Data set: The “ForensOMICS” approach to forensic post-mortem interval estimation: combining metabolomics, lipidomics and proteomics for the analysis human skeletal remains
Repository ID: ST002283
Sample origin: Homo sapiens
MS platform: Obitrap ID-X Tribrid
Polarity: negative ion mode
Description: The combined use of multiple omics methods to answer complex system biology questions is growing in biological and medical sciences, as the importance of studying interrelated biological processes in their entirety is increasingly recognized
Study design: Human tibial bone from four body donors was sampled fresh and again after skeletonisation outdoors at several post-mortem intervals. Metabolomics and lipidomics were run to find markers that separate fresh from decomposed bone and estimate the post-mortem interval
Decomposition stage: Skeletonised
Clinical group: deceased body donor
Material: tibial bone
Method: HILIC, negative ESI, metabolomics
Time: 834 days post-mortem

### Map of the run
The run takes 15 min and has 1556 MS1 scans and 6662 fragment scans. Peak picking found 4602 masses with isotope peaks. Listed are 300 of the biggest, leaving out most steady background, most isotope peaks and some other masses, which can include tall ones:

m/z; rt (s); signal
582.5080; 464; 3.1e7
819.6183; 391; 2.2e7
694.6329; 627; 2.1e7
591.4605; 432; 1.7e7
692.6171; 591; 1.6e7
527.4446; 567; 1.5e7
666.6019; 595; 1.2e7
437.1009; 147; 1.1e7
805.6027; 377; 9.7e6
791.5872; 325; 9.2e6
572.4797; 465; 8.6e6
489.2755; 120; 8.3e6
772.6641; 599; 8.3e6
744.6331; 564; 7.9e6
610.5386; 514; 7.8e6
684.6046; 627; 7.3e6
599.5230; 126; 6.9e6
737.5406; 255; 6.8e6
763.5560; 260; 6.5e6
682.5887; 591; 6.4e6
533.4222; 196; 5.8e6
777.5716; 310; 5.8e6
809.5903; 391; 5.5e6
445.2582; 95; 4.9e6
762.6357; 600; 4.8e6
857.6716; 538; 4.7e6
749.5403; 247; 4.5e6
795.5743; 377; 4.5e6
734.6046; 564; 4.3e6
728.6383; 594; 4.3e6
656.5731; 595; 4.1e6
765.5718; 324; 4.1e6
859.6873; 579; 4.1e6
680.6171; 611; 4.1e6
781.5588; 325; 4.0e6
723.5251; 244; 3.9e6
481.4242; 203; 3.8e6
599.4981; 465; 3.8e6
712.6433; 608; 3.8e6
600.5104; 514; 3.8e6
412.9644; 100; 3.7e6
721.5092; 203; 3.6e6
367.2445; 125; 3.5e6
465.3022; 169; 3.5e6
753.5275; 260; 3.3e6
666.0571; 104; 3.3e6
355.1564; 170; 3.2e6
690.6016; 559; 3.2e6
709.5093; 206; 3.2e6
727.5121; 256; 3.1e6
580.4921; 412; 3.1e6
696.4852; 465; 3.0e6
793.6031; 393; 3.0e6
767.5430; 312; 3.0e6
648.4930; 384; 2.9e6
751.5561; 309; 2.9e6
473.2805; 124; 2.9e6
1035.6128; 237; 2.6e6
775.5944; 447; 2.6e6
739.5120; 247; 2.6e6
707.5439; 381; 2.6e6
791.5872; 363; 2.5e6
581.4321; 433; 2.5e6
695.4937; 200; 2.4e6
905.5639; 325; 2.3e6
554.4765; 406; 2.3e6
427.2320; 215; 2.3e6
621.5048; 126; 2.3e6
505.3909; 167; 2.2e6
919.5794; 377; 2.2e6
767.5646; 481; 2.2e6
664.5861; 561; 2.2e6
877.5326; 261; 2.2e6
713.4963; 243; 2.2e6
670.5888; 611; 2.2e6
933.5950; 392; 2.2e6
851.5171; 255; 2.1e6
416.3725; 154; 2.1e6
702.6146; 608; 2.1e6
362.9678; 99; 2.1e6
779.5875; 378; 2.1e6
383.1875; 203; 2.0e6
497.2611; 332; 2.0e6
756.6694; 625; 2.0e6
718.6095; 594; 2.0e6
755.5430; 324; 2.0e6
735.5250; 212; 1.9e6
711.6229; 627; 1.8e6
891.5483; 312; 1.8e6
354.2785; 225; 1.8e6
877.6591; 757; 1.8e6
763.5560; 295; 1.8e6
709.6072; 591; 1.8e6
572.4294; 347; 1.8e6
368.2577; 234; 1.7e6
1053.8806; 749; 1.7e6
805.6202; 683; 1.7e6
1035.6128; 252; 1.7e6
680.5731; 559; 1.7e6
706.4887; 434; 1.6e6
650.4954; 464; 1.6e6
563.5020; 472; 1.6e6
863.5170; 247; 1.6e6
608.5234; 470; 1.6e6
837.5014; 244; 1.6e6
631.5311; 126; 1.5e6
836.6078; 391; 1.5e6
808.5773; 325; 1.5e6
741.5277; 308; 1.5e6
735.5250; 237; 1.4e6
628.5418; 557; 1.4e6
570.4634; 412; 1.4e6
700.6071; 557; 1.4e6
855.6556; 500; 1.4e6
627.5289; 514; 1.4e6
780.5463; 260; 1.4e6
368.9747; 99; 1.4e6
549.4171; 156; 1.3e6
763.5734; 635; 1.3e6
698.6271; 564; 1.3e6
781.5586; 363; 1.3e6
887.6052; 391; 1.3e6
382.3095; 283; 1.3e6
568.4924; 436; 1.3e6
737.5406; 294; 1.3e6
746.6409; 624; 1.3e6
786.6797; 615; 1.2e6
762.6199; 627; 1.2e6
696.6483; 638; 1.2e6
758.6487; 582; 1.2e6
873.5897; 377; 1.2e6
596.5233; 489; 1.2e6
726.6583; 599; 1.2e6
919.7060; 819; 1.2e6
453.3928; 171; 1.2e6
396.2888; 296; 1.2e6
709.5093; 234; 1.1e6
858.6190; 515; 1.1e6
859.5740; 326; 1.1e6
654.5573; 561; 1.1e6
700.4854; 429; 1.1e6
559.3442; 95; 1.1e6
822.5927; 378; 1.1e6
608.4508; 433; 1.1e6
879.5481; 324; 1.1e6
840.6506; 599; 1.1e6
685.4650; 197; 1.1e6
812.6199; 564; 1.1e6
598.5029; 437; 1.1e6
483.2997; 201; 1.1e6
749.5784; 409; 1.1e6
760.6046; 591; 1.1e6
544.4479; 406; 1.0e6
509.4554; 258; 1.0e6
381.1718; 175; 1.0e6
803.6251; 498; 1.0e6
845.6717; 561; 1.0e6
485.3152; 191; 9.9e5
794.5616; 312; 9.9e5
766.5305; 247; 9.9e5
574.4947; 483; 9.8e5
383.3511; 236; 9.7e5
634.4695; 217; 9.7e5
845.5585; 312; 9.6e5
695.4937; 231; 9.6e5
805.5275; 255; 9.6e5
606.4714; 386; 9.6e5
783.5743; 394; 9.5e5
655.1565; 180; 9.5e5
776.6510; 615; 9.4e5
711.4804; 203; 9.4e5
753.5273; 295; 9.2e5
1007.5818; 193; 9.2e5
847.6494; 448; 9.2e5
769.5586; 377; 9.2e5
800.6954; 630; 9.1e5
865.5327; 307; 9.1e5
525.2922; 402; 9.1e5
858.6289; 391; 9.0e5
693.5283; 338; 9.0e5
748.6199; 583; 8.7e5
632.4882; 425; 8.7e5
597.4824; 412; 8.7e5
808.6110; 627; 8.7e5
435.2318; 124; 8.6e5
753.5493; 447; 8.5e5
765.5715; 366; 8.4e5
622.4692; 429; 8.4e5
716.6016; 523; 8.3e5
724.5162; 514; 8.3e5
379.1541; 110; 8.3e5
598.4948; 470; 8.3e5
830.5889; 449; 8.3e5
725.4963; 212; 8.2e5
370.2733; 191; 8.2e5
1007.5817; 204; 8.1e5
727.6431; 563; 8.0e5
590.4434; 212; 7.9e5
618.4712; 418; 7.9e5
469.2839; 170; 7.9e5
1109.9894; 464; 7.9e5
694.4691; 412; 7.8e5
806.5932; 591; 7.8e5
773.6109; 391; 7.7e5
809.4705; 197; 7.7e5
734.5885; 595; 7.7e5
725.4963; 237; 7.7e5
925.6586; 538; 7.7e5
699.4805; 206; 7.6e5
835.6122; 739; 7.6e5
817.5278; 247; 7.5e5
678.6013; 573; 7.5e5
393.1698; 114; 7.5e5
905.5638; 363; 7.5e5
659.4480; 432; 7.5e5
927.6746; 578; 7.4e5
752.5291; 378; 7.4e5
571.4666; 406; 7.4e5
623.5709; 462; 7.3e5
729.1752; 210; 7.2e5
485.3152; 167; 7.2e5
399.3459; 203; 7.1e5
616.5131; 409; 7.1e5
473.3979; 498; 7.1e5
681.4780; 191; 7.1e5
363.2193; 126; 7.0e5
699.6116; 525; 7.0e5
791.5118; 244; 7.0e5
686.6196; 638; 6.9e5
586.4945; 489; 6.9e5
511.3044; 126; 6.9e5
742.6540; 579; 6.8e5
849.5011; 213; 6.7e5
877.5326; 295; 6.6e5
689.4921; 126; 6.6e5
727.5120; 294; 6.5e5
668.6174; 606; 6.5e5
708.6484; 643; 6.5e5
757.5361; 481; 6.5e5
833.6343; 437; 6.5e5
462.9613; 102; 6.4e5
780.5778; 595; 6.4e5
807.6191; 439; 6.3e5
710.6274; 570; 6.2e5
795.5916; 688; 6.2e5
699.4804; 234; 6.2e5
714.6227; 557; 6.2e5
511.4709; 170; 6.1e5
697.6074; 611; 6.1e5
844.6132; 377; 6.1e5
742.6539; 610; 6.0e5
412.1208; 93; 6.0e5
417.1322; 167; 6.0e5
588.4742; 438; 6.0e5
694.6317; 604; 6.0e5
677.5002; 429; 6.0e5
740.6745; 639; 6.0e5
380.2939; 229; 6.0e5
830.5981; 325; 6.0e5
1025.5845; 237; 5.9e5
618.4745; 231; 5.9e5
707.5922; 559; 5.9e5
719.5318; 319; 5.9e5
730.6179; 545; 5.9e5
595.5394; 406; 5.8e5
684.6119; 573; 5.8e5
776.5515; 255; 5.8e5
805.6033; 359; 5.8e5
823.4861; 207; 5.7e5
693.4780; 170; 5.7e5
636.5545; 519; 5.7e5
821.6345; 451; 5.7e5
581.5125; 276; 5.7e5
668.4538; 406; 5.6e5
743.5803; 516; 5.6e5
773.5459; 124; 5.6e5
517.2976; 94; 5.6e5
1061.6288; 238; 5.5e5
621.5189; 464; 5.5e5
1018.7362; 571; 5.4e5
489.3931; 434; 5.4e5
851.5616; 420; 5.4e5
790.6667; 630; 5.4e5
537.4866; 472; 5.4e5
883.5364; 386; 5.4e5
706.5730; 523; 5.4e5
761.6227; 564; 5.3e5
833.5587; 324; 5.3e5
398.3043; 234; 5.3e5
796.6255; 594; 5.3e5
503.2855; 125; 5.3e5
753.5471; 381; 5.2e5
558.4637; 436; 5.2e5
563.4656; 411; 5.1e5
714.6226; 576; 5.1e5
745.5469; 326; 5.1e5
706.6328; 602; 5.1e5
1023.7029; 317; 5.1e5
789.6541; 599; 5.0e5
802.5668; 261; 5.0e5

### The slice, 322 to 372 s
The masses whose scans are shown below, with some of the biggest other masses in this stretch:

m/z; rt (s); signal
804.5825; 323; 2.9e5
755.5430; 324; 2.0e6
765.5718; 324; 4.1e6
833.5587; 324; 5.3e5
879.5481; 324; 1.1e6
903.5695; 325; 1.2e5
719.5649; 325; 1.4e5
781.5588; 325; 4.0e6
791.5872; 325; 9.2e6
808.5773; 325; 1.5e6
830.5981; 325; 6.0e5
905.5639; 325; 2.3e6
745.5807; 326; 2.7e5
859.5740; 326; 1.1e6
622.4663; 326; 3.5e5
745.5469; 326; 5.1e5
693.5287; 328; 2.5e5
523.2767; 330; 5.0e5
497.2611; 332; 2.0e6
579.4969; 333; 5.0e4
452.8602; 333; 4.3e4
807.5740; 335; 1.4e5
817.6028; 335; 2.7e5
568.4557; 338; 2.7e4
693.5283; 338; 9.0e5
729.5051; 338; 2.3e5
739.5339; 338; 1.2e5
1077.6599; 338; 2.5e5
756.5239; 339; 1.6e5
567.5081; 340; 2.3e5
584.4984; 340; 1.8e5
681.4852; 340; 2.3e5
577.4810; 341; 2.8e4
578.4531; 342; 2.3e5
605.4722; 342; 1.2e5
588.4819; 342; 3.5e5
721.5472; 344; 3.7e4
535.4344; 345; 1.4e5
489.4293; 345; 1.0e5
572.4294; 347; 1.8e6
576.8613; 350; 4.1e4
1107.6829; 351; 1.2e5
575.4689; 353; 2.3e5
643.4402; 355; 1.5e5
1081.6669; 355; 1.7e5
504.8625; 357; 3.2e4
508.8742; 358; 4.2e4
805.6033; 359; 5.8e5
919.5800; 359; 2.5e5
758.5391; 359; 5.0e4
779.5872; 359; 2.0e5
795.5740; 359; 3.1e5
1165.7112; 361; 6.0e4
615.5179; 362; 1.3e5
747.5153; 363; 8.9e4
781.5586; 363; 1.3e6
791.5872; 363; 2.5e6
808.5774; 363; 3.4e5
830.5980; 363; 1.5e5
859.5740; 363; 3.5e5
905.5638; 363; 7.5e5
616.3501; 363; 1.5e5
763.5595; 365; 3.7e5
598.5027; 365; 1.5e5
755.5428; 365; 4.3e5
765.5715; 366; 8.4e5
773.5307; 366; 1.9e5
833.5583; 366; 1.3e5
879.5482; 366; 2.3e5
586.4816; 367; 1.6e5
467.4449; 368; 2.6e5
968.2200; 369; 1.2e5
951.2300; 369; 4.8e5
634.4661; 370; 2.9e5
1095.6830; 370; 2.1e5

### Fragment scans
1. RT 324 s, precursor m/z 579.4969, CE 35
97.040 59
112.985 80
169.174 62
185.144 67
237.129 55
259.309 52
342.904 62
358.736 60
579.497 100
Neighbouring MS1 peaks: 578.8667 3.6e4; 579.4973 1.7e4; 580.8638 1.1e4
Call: Ion formula C36H67O5-; adduct and structure open. A better scan would help confirm this. Much of the strong signal is not assigned to this ion. The spectrum may be mixed.

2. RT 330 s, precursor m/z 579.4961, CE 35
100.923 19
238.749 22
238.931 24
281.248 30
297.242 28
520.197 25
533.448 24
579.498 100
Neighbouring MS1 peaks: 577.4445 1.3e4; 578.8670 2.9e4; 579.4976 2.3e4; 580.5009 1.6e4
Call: Best ion formula, uncertain: C36H67O5-. A better scan would help confirm this. The spectrum may be mixed.

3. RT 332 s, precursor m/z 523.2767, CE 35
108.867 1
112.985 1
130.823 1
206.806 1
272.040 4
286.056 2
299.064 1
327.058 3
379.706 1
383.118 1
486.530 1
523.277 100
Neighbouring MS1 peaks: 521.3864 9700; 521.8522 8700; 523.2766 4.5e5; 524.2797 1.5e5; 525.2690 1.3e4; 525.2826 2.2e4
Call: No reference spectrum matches. Ranked ion formulas (unconfirmed): C25H39N4O8- 0.09.

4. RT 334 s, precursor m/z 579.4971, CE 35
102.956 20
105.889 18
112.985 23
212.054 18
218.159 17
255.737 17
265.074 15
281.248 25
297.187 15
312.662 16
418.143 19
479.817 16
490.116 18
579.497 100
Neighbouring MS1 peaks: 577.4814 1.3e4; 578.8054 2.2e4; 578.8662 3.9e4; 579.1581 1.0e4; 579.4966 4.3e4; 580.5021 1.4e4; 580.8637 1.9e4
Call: Ion formula C36H67O5-; adduct and structure open. A better scan would help confirm this. Much of the strong signal is not assigned to this ion. The spectrum may be mixed.

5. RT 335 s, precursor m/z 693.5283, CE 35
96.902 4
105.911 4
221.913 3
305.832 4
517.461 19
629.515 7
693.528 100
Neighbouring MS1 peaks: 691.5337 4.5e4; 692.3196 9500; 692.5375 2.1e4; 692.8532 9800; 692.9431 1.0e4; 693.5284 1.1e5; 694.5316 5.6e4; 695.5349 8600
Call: Likely inorganic or metal-containing ion. Confidence 0.65.

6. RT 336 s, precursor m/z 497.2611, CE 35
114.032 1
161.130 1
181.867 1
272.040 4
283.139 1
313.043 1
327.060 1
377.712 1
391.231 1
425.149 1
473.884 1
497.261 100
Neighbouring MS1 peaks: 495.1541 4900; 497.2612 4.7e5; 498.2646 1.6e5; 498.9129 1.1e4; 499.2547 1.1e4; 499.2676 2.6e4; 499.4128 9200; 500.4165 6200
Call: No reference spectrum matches. Ranked ion formulas (unconfirmed): C23H37N4O8- 0.09.

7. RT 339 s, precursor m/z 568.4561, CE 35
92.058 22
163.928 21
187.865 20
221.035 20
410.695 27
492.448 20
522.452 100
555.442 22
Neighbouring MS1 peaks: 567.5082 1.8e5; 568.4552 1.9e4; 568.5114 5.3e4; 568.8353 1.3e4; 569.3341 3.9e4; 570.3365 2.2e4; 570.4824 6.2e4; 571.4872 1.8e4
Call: Best ion formula, uncertain: C33H62NO6-. Much of the strong signal is not assigned to this ion. The spectrum may be mixed.

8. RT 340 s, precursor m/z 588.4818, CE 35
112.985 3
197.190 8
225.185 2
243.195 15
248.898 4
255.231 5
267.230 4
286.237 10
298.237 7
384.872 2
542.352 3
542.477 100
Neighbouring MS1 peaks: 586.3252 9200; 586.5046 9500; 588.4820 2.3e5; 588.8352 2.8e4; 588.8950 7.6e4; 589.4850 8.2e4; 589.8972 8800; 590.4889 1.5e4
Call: Ion formula C33H66NO7-; adduct and structure open. Confidence 1.00.
Fragment ions:
- 542.477 C32H64NO5- (loss of CH2O2)
- 298.237 C17H32NO3-
- 286.237 C16H32NO3-
- 255.231 C16H31O2-
- 243.195 C14H27O3-
- 197.190 C13H25O-

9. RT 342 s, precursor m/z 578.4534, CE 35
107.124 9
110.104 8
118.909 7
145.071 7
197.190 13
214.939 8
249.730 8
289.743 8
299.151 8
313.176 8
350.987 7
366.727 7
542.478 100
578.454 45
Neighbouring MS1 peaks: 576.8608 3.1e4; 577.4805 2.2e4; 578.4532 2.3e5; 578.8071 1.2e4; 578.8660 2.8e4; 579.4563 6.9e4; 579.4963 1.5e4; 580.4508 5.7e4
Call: Elutes with scan 8, and the two masses fit one molecule, C32H65NO5, as [M+HCOO]- there and [M+Cl]- here. Going by this scan only: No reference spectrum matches. Ranked ion formulas (unconfirmed): C32H65ClNO5- 0.09. Losses from the precursor: HCl to 542.478.

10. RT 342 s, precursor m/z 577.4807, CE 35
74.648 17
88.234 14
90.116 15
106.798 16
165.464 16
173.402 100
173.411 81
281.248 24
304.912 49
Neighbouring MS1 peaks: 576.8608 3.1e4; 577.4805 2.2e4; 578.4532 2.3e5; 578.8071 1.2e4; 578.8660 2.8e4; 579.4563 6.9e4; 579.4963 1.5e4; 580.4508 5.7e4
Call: Ion formula C36H65O5-; adduct and structure open. A better scan would help confirm this. Much of the strong signal is not assigned to this ion. The spectrum may be mixed.

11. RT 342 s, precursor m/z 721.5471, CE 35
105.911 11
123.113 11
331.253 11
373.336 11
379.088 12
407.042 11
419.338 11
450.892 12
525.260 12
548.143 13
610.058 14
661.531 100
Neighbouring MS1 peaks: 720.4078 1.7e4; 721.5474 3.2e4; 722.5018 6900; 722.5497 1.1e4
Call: Best ion formula, uncertain: C38H78N2O8P-. A better scan would help confirm this.

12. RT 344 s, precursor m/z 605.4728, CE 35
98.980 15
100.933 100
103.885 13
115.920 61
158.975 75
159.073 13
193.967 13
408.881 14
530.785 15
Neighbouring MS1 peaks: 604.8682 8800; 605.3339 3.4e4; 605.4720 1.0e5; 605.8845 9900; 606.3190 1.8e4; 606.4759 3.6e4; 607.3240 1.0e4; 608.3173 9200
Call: Appears at about the same time as scan 8, and the two masses fit one molecule, C32H65NO5, as [M+HCOO]- there and [M+NO3]- here. Going by this scan only: Best ion formula, uncertain: C37H63O6-. What was isolated is the M+2 isotope of that ion.

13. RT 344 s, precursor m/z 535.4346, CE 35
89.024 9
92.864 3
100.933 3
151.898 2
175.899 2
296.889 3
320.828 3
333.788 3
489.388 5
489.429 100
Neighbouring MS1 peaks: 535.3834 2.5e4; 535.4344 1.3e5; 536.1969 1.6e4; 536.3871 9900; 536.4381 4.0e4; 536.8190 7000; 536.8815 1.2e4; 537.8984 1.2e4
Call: Best ion formula, uncertain: C33H59O5-. Confidence 0.87.
Fragment ions:
- 489.429 C32H57O3- (loss of CH2O2)
- 489.388 C31H53O4- (loss of C2H6O)
- 89.024 C3H5O3-

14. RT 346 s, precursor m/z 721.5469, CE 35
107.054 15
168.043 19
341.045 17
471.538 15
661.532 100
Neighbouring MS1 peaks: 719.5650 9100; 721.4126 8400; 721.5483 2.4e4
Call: SM 32:0;O2, C37H77N2O6P, [M+HCOO]-; sphingomyelin by its class-specific fragments.

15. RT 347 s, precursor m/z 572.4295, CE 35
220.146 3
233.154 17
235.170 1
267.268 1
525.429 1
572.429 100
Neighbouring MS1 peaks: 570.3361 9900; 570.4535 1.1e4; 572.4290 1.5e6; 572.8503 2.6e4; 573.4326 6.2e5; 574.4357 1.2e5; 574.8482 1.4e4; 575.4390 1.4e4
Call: Best ion formula, uncertain: C35H58NO5-. Confidence 0.52.
Fragment ions:
- 572.429 C35H58NO5- (precursor)
- 267.268 C18H35O-
- 233.154 C15H21O2-

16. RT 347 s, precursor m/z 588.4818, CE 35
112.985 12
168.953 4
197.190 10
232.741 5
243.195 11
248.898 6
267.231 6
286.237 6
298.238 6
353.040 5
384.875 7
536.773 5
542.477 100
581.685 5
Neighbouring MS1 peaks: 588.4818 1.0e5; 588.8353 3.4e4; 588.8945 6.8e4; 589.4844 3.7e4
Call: Ion formula C33H66NO7-; adduct and structure open. Confidence 1.00.
Fragment ions:
- 542.477 C32H64NO5- (loss of CH2O2)
- 298.238 C17H32NO3-
- 286.237 C16H32NO3-
- 267.231 C17H31O2-
- 243.195 C14H27O3-
- 197.190 C13H25O-

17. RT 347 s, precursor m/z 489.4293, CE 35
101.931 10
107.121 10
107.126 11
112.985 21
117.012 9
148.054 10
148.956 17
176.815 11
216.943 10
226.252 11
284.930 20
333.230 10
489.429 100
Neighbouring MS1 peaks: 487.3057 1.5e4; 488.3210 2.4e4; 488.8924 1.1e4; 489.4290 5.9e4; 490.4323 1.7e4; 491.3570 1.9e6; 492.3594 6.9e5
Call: Comes out with scan 13, whose fragments include this mass, so it may be a piece broken off in the ion source. From this scan alone: Best ion formula, uncertain: C32H57O3-. This ion alone may not settle the call. Much of the strong signal is not assigned to this ion.

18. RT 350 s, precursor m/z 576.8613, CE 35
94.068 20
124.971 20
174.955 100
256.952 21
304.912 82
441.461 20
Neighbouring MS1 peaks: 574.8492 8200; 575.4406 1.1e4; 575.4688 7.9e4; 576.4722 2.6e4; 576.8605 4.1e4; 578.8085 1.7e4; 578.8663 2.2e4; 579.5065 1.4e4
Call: Likely inorganic or metal-containing ion. A better scan would help confirm this. Confidence 0.78.

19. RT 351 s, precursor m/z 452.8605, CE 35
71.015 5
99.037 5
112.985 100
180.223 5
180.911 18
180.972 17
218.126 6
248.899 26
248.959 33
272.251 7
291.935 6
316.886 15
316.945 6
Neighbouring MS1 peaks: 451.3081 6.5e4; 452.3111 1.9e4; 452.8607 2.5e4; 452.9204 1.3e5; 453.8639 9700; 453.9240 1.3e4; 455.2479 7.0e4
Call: Likely inorganic or metal-containing ion. Confidence 0.80. The spectrum may be mixed.

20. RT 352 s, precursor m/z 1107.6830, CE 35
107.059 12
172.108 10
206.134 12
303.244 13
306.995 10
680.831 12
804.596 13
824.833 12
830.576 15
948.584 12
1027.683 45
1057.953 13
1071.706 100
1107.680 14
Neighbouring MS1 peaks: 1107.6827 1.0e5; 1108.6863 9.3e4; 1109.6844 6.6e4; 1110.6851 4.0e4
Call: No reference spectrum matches. Formula: undetermined. Losses from the precursor: HCl to 1071.706.

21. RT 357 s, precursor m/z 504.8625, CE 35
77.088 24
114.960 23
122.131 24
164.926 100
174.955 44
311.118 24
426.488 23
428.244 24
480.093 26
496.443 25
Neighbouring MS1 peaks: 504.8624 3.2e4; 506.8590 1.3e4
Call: Likely inorganic or metal-containing ion. A better scan would help confirm this. Confidence 0.76.

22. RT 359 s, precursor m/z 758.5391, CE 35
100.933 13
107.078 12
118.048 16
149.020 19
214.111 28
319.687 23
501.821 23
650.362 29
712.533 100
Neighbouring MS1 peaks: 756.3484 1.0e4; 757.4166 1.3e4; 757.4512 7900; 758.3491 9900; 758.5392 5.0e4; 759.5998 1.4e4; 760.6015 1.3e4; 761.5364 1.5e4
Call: Ion formula C41H76NO11-; adduct and structure open. A better scan would help confirm this. Much of the strong signal is not assigned to this ion.

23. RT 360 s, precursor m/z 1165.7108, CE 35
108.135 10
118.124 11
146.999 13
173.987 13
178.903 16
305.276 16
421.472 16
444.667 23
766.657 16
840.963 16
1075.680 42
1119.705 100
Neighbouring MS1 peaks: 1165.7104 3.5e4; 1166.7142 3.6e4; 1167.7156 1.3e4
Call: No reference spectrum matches. Formula: undetermined. Losses from the precursor: CH2O2 to 1119.705.

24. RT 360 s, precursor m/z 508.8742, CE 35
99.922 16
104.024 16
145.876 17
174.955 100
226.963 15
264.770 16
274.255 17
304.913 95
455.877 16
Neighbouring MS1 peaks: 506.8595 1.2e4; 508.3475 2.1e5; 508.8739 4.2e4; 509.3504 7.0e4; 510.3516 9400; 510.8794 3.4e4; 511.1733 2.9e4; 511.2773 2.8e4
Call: Likely inorganic or metal-containing ion. Confidence 0.65. The spectrum may be mixed.

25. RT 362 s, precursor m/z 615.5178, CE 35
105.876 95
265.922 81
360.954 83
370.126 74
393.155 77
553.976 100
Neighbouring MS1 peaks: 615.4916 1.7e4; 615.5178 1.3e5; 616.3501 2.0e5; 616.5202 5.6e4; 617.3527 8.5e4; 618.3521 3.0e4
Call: Likely inorganic or metal-containing ion. Confidence 0.65.

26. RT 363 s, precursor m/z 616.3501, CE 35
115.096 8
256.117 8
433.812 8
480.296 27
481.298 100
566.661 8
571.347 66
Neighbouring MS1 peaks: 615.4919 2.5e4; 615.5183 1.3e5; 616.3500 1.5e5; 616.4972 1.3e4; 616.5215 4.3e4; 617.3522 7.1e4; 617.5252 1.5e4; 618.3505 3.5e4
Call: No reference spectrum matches. Ranked ion formulas (unconfirmed): C34H50NO9- 0.11.

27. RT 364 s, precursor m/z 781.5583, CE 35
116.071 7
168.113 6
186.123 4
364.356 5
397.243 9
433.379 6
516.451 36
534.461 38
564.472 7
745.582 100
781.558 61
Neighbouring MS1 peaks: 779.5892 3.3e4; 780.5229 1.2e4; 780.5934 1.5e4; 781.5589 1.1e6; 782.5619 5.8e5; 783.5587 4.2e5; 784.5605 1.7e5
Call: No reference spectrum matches. Formula: undetermined. Losses from the precursor: HCl to 745.582.

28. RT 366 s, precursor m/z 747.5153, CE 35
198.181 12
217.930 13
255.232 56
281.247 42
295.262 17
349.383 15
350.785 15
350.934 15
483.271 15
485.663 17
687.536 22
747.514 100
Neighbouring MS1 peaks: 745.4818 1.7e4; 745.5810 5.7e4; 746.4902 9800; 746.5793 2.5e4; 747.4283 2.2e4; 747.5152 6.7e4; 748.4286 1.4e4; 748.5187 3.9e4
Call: Best ion formula, uncertain: C40H76O10P-.
Fragment ions:
- 747.514 C40H76O10P- (precursor)
- 483.271 C22H44O9P-
- 349.383 C25H49-
- 295.262 C19H35O2-
- 281.247 C18H33O2-
- 255.232 C16H31O2-

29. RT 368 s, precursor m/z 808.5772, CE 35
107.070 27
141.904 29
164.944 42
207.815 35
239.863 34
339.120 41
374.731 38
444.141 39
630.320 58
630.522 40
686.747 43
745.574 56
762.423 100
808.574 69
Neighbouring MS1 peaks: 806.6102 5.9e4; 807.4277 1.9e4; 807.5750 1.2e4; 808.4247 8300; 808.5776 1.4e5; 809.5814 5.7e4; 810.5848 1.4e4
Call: Ion formula C42H82NO13-; adduct and structure open. This ion alone may not settle the call. Much of the strong signal is not assigned to this ion.

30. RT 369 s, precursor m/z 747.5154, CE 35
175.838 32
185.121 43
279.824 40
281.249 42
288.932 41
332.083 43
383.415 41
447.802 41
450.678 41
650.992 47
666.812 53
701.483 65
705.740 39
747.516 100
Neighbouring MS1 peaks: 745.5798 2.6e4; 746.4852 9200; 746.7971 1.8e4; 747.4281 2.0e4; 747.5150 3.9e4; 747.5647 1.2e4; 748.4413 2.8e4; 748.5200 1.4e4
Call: Best ion formula, uncertain: C40H76O10P-. A better scan would help confirm this. Much of the strong signal is not assigned to this ion.

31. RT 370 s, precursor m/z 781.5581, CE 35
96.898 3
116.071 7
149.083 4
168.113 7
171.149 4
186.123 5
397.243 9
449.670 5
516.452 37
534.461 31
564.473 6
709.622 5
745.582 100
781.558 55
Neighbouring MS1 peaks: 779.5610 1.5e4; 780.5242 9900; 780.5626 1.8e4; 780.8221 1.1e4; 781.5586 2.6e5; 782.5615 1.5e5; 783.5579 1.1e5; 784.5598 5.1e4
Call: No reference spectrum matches. Formula: undetermined. Losses from the precursor: HCl to 745.582.

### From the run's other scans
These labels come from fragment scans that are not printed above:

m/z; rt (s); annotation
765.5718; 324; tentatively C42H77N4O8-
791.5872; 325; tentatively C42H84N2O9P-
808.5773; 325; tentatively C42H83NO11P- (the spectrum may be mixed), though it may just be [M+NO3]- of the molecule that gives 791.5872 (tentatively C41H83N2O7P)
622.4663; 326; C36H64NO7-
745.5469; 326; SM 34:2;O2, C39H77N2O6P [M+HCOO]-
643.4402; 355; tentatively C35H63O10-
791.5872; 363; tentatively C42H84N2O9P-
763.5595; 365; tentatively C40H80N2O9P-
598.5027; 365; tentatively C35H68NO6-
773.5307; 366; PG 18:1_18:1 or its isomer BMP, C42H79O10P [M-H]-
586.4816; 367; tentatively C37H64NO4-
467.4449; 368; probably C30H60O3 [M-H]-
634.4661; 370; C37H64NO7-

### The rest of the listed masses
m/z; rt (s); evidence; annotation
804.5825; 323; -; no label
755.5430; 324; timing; probably [M+Cl]- of the molecule that gives 765.5718 (tentatively C41H76N4O6)
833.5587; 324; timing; probably [M+HCOO+HCOONa]- of the molecule that gives 765.5718 (tentatively C41H76N4O6)
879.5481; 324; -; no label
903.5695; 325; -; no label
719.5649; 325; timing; probably [M-H]- of the molecule that gives 765.5718 (tentatively C41H76N4O6)
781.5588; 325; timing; probably [M+Cl]- of the molecule that gives 791.5872 (tentatively C41H83N2O7P)
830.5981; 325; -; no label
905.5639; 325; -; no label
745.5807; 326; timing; probably [M-H]- of the molecule that gives 791.5872 (tentatively C41H83N2O7P)
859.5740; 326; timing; probably [M+HCOO+HCOONa]- of the molecule that gives 791.5872 (tentatively C41H83N2O7P)
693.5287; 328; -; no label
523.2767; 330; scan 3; no label
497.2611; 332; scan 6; no label
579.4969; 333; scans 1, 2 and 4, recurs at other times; probably C36H67O5- (the spectrum may be mixed) (perhaps background, or a peak's tail)
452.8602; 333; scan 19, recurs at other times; probably an inorganic or metal-containing ion (perhaps background, or a peak's tail)
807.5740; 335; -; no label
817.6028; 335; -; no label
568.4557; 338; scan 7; tentatively C33H62NO6- (the spectrum may be mixed)
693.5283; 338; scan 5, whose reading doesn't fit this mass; no label
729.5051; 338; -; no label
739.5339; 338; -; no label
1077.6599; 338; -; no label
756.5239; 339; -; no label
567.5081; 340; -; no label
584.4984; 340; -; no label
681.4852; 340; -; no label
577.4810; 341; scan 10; probably C36H65O5- (the spectrum may be mixed)
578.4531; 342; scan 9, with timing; probably [M+Cl]- of the molecule that gives 588.4819 (C32H65NO5)
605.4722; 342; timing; probably [M+NO3]- of the molecule that gives 588.4819 (C32H65NO5)
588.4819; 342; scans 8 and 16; C33H66NO7-, which with 578.4531 and 605.4722 fits [M+HCOO]- of C32H65NO5
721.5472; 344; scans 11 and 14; SM 32:0;O2, C37H77N2O6P [M+HCOO]-
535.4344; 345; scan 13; tentatively C33H59O5-
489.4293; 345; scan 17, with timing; C32H57O3-, probably an in-source fragment of the molecule that gives 535.4344 (tentatively C33H59O5-)
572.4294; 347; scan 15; tentatively C35H58NO5-
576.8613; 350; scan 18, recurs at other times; probably an inorganic or metal-containing ion (perhaps background, or a peak's tail)
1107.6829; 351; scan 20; no label
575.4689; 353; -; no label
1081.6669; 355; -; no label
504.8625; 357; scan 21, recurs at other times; probably an inorganic or metal-containing ion (perhaps background, or a peak's tail)
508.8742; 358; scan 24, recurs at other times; probably an inorganic or metal-containing ion (perhaps background, or a peak's tail)
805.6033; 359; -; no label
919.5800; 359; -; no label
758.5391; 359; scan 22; probably C41H76NO11- (the spectrum may be mixed)
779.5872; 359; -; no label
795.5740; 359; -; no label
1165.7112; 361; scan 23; no label
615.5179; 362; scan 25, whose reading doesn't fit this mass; no label
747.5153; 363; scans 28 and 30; tentatively C40H76O10P-
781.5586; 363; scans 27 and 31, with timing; probably [M+Cl]- of the molecule that gives 791.5872 (tentatively C41H83N2O7P)
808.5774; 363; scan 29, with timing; probably C42H82NO13- (the spectrum may be mixed), though it may just be [M+NO3]- of the molecule that gives 791.5872 (tentatively C41H83N2O7P)
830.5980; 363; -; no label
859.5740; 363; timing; probably [M+HCOO+HCOONa]- of the molecule that gives 791.5872 (tentatively C41H83N2O7P)
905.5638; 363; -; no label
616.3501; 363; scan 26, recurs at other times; no label (perhaps background, or a peak's tail)
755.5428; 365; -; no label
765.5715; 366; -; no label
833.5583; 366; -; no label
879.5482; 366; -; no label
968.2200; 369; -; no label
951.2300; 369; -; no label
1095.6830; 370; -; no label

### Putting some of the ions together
- At 324 s, 4 masses probably come from one molecule, C41H76N4O6: 765.5718 [M+HCOO]-, 719.5649 [M-H]-, 755.5430 [M+Cl]- and 833.5587 [M+HCOO+HCOONa]-.
- At 325 s, 4 masses probably come from one molecule, C41H83N2O7P: 791.5872 [M+HCOO]-, 745.5807 [M-H]-, 781.5588 [M+Cl]- and 859.5740 [M+HCOO+HCOONa]-.
- At 342 s, 3 masses probably come from one molecule, C32H65NO5: 588.4819 [M+HCOO]-, 578.4531 [M+Cl]- and 605.4722 [M+NO3]-.
- At 363 s, 3 masses probably come from one molecule, C41H83N2O7P: 791.5872 [M+HCOO]-, 781.5586 [M+Cl]- and 859.5740 [M+HCOO+HCOONa]-.